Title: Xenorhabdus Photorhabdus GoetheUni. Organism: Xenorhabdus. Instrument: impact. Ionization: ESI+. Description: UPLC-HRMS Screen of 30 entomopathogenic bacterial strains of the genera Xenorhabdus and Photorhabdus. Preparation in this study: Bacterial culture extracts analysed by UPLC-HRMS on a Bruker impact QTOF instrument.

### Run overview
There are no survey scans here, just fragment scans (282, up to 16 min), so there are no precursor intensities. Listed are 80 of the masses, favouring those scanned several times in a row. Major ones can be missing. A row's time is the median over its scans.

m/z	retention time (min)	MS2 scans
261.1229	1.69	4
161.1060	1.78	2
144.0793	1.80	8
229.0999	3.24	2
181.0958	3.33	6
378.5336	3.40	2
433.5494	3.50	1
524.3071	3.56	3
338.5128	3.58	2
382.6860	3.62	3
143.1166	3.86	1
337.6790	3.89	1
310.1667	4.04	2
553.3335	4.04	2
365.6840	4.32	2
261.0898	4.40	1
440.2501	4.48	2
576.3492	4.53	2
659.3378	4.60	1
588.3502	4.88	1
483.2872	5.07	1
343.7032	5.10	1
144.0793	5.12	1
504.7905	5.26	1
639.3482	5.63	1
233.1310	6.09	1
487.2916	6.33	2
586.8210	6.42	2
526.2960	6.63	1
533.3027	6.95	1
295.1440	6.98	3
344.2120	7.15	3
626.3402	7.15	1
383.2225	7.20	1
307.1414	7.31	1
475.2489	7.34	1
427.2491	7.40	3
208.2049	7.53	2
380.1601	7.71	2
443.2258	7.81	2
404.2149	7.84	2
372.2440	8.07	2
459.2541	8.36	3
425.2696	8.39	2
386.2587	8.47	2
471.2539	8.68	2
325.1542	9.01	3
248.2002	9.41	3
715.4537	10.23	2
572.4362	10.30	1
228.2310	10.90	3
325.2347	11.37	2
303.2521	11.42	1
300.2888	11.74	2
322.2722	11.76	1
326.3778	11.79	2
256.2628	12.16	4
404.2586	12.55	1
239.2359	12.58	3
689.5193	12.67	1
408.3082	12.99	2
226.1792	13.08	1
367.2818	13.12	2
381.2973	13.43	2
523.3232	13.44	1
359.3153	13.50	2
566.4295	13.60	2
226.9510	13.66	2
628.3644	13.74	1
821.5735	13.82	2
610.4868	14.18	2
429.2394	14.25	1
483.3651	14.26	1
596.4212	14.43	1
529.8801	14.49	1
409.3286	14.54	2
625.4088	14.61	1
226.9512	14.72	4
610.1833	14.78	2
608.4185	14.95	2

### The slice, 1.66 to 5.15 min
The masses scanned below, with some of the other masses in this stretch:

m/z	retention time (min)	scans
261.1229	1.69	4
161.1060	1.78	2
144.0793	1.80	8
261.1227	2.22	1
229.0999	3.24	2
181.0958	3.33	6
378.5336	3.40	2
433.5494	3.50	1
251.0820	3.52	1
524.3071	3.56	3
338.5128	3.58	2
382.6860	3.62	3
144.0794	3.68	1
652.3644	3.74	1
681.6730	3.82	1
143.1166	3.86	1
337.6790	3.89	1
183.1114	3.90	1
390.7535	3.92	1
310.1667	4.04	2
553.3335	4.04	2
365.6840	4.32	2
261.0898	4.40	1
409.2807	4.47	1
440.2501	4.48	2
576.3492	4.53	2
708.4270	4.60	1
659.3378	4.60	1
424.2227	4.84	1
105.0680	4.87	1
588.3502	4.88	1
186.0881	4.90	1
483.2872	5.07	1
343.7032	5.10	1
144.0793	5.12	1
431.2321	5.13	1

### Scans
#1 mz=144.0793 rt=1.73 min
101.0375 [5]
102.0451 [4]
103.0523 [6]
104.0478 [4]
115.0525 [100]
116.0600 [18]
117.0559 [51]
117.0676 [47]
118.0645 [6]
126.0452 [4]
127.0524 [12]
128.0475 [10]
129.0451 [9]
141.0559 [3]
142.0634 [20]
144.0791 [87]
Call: Composition C10H10N+; not identified further. (p = 0.98). Likely class: Indoles and derivatives.
Fragment ions: 101.0375 C8H5+ (C2H5N lost) | 103.0523 C8H7+ (C2H3N lost) | 115.0525 C9H7+ (CH3N lost) | 117.0676 C9H9+ (HCN lost) | 118.0645 C8H8N+ (C2H2 lost) | 127.0524 C10H7+ (NH3 lost) | 128.0475 C9H6N+ (CH4 lost) | 144.0791 C10H10N+ (precursor)

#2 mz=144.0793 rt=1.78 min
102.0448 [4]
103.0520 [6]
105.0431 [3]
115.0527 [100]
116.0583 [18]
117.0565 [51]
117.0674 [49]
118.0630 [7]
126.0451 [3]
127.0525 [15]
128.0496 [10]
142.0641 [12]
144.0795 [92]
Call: Composition C10H10N+; not identified further. (p = 0.98).
Fragment ions: 103.0520 C8H7+ (C2H3N lost) | 115.0527 C9H7+ (CH3N lost) | 117.0674 C9H9+ (HCN lost) | 118.0630 C8H8N+ (C2H2 lost) | 127.0525 C10H7+ (NH3 lost) | 128.0496 C9H6N+ (CH4 lost) | 144.0795 C10H10N+ (precursor)

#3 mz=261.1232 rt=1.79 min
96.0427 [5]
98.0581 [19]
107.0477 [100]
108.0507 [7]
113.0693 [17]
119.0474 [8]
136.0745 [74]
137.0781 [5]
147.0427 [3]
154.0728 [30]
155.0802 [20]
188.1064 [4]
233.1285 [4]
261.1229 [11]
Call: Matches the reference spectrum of cyclo(tyrosyl-prolyl). Formula C14H16N2O3, ion [M+H]+, structure c1(CC2N=C(O)C3CCCN3C2=O)ccc(O)cc1.
Fragment ions: 98.0581 C5H8NO+ | 107.0477 C7H7O+ hydroxybenzyl | 113.0693 C5H9N2O+ | 119.0474 C8H7O+ | 136.0745 C8H10NO+ tyrosine immonium | 147.0427 C9H7O2+ | 155.0802 C7H11N2O2+ (piece *C1N=C(O)C2CCCN2C1=O) | 188.1064 C12H14NO+ (C2H3NO2 lost) | 233.1285 C13H17N2O2+ (CO lost) | 261.1229 C14H17N2O3+ (precursor)

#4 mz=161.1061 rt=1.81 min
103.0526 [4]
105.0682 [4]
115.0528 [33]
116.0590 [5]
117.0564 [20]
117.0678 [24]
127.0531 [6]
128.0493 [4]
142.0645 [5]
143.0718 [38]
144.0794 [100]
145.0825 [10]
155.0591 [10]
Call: C10H13N2+; most likely C10H12N2 as [M+H]+. No structure assigned. (p = 0.99).
Candidates for C10H12N2 [M+H]+, with the chance of each: Tryptamine, NCCc1c[nH]c2ccccc12 0.41 | not listed 0.59
Fragment ions: 105.0682 C8H9+ (C2H4N2 lost) | 115.0528 C9H7+ (CH6N2 lost) | 117.0678 C9H9+ (CH4N2 lost) | 144.0794 C10H10N+ (NH3 lost)

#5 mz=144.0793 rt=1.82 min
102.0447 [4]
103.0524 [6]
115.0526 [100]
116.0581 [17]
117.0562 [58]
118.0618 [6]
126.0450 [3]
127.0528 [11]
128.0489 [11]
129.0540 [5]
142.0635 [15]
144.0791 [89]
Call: Appears at about the same time as scan 4, and together they fit one molecule, C10H12N2, as [M+H]+ there and [M+H-NH3]+ here. The ion is then C10H10N+.
Fragment ions: 103.0524 C8H7+ (C2H3N lost) | 115.0526 C9H7+ (CH3N lost) | 127.0528 C10H7+ (NH3 lost) | 128.0489 C9H6N+ (CH4 lost) | 144.0791 C10H10N+ (precursor)

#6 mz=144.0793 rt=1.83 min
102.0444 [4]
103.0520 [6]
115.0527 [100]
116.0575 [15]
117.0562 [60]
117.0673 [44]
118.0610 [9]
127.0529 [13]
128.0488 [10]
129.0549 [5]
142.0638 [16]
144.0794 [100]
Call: Comes out with scan 4, and together they fit one molecule, C10H12N2, as [M+H]+ there and [M+H-NH3]+ here. So this ion is probably C10H10N+.
Fragment ions: 103.0520 C8H7+ (C2H3N lost) | 115.0527 C9H7+ (CH3N lost) | 117.0673 C9H9+ (HCN lost) | 127.0529 C10H7+ (NH3 lost) | 128.0488 C9H6N+ (CH4 lost) | 144.0794 C10H10N+ (precursor)

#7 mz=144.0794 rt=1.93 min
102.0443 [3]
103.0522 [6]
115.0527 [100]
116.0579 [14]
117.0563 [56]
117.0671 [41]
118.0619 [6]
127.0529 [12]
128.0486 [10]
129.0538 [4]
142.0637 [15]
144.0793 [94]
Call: Elutes with scan 4, and together they fit one molecule, C10H12N2, as [M+H]+ there and [M+H-NH3]+ here. So this ion is probably C10H10N+.
Fragment ions: 103.0522 C8H7+ (C2H3N lost) | 115.0527 C9H7+ (CH3N lost) | 117.0671 C9H9+ (HCN lost) | 127.0529 C10H7+ (NH3 lost) | 128.0486 C9H6N+ (CH4 lost) | 144.0793 C10H10N+ (precursor)

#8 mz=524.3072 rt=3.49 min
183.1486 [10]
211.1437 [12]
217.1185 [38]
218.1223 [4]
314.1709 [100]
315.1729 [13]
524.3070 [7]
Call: C25H42N5O7+; most likely C25H41N5O7 as [M+H]+. No structure assigned. (p = 0.99).
Candidates for C25H41N5O7 [M+H]+, with the chance of each: CCC(C)C(NC(=O)C1CCCN1)C(=O)N1CCCC1C(=O)N1CCCC1C(=O)NC(C(=O)O)C(C)O (in silico) 0.16 | CC(C)CC(NC(=O)C1CCCN1)C(=O)N1CCCC1C(=O)N1CCCC1C(=O)NC(C(=O)O)C(C)O (in silico) 0.08 | not listed 0.76
Fragment ions: 183.1486 C10H19N2O+ | 524.3070 C25H42N5O7+ (precursor)

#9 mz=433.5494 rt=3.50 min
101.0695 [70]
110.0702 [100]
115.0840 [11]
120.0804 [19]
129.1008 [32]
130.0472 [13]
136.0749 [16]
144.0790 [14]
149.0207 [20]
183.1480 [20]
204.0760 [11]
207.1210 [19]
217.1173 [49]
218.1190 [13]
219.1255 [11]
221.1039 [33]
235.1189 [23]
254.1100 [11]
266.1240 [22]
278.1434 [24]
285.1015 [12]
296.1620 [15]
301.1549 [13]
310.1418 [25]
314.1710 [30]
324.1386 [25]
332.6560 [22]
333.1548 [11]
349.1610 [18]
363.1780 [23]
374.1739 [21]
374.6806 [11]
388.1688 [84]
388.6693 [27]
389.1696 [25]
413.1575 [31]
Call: Low-mass fragments fit 115.0840 C5H11N2O+, 101.0695 C4H9N2O+. Formula: undetermined. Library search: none.

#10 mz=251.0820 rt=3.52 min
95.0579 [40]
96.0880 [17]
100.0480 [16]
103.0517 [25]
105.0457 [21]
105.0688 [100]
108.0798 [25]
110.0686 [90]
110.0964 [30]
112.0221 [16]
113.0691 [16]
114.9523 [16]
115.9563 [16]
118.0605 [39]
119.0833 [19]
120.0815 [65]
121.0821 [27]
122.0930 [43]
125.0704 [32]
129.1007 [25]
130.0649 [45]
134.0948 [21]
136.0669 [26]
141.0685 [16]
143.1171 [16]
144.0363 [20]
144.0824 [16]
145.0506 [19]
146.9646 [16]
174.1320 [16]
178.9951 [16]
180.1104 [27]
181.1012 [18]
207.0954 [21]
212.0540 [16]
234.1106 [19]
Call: Tentatively cyclo(methionylpropyl), CSCCC1NC(=O)C2CCCN2C1=O or a related isomer (C10H16N2O2S, [M+Na]+). Another ion of the same compound would help confirm this. (p = 0.52).
Fragment ions: 105.0457 C3H9N2S+ | 105.0688 C8H9+ | 108.0798 C7H10N+ | 110.0964 C7H12N+ | 112.0221 C5H6NS+ | 118.0605 C6H9NNa+ | 120.0815 C5H14NS+ | 122.0930 C6H13NNa+ | 125.0704 C6H9N2O+ | 129.1007 C6H13N2O+ | 130.0649 C9H8N+ | 134.0948 C9H12N+ | 141.0685 C6H14NaS+ | 143.1171 C7H15N2O+ | 144.0824 C7H14NS+

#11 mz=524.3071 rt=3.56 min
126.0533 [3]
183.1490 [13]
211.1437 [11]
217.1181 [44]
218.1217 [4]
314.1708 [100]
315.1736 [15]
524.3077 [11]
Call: C25H42N5O7+; most likely C25H41N5O7 as [M+H]+. No structure assigned. (p = 0.99).
Candidates for C25H41N5O7 [M+H]+, with the chance of each: CCC(C)C(NC(=O)C1CCCN1)C(=O)N1CCCC1C(=O)N1CCCC1C(=O)NC(C(=O)O)C(C)O (in silico) 0.16 | CC(C)CC(NC(=O)C1CCCN1)C(=O)N1CCCC1C(=O)N1CCCC1C(=O)NC(C(=O)O)C(C)O (in silico) 0.08 | not listed 0.76
Fragment ions: 183.1490 C10H19N2O+ | 524.3077 C25H42N5O7+ (precursor)

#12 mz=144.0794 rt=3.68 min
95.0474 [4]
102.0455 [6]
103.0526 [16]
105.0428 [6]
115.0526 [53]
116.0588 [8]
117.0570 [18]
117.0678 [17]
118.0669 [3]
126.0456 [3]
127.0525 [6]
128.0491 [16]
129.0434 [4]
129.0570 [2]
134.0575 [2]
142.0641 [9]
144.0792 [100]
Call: Composition C10H10N+; not identified further. (p = 0.98).
Fragment ions: 103.0526 C8H7+ (C2H3N lost) | 115.0526 C9H7+ (CH3N lost) | 117.0678 C9H9+ (HCN lost) | 127.0525 C10H7+ (NH3 lost) | 128.0491 C9H6N+ (CH4 lost) | 144.0792 C10H10N+ (precursor)

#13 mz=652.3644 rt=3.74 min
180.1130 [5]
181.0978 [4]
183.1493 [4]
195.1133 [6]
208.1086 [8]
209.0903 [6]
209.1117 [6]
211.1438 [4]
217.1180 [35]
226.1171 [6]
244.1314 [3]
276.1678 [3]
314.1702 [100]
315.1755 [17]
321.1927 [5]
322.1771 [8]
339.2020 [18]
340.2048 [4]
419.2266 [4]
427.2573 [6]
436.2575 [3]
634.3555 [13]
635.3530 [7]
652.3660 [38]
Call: C30H50N7O9+; most likely C30H49N7O9 as [M+H]+. No structure assigned. (p = 0.90).
Candidates for C30H49N7O9 [M+H]+, with the chance of each: CC(C)CC(NC(=O)C1CCCN1C(=O)C(N)CCC(N)=O)C(=O)N1CCCC1C(=O)N1CCCC1C(=O)NC(C(=O)O)C(C)O (in silico) 0.13 | not listed 0.87
Fragment ions: 195.1133 C15H15+ | 208.1086 C15H14N+ | 209.0903 C10H13N2O3+ | 226.1171 C10H16N3O3+ | 634.3555 C30H48N7O8+ (H2O lost) | 652.3660 C30H50N7O9+ (precursor)

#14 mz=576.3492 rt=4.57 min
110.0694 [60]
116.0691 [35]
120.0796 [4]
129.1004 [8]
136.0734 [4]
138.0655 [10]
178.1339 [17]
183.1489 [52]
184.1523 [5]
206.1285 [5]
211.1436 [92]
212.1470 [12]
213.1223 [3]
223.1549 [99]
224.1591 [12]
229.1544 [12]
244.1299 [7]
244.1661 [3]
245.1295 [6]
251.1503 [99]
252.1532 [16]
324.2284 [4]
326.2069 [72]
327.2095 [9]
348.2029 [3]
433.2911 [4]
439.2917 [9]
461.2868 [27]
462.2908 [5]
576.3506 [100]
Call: C28H46N7O6+; most likely C28H45N7O6 as [M+H]+. No structure assigned. (p = 0.99).
Candidates for C28H45N7O6 [M+H]+, with the chance of each: CC(C)CC(NC(=O)C1CCCN1C(=O)C(CC(C)C)NC(=O)C(N)Cc1cnc[nH]1)C(=O)N1CCCC1C(=O)O 0.13 | CCC(C)C(NC(=O)C1CCCN1C(=O)C(NC(=O)C(N)Cc1cnc[nH]1)C(C)CC)C(=O)N1CCCC1C(=O)O (in silico) 0.04 | CCC(C)C(NC(=O)C(N)Cc1cnc[nH]1)C(=O)N1CCCC1C(=O)NC(CC(C)C)C(=O)N1CCCC1C(=O)O (in silico) 0.03 | not listed 0.80
Fragment ions: 110.0694 C5H8N3+ | 116.0691 C5H10NO2+ | 120.0796 C8H10N+ | 129.1004 C6H13N2O+ | 136.0734 C8H10NO+ | 138.0655 C6H8N3O+ | 183.1489 C10H19N2O+ | 211.1436 C11H19N2O2+ | 245.1295 C19H17+ | 576.3506 C28H46N7O6+ (precursor)

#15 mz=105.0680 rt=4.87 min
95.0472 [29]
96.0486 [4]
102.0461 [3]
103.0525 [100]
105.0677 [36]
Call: Tentative formulas, best first: C8H9+, score 0.60. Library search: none.

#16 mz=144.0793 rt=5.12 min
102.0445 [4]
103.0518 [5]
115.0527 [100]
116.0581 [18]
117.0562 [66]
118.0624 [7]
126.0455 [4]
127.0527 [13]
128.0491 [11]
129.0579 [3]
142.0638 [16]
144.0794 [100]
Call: Composition C10H10N+; not identified further. (p = 1.00).
Fragment ions: 103.0518 C8H7+ (C2H3N lost) | 115.0527 C9H7+ (CH3N lost) | 127.0527 C10H7+ (NH3 lost) | 128.0491 C9H6N+ (CH4 lost) | 144.0794 C10H10N+ (precursor)

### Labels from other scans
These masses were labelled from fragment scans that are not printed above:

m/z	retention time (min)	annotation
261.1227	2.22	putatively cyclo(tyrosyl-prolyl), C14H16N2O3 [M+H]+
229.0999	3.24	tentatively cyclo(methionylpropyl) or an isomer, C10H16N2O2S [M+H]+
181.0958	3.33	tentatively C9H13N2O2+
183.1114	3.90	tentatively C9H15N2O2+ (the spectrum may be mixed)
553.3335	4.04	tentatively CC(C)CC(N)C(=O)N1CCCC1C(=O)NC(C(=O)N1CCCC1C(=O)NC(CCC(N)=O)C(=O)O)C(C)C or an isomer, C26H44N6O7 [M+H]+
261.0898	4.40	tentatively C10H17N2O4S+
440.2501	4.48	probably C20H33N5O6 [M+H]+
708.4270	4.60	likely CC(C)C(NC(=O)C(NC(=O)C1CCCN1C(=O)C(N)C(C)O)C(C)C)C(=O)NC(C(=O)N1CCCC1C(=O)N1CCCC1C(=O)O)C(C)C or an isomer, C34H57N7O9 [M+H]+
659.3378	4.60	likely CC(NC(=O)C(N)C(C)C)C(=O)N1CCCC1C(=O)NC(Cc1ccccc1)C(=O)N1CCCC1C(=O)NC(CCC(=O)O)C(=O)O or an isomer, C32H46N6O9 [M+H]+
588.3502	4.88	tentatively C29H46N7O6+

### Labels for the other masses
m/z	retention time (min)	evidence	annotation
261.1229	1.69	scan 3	putatively cyclo(tyrosyl-prolyl), C14H16N2O3 [M+H]+
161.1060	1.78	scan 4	probably C10H12N2 [M+H]+
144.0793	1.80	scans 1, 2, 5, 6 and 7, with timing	probably [M+H-NH3]+ of the molecule that gives 161.1060 (C10H12N2)
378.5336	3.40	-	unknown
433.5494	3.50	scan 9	unknown
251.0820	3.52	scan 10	tentatively cyclo(methionylpropyl) or an isomer, C10H16N2O2S [M+Na]+
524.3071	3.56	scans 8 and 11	probably C25H41N5O7 [M+H]+
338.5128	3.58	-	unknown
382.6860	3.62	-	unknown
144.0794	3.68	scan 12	C10H10N+
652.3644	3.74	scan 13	probably C30H49N7O9 [M+H]+
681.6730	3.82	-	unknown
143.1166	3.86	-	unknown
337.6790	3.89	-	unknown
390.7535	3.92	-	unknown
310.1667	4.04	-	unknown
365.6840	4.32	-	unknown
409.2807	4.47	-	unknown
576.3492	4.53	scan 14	probably C28H45N7O6 [M+H]+
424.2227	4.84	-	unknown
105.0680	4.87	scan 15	unknown
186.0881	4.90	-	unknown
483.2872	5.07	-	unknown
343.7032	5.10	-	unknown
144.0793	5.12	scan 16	C10H10N+
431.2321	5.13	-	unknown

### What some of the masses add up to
- At 1.78 min, 2 masses probably come from one molecule, C10H12N2: 161.1060 [M+H]+ and 144.0793 [M+H-NH3]+.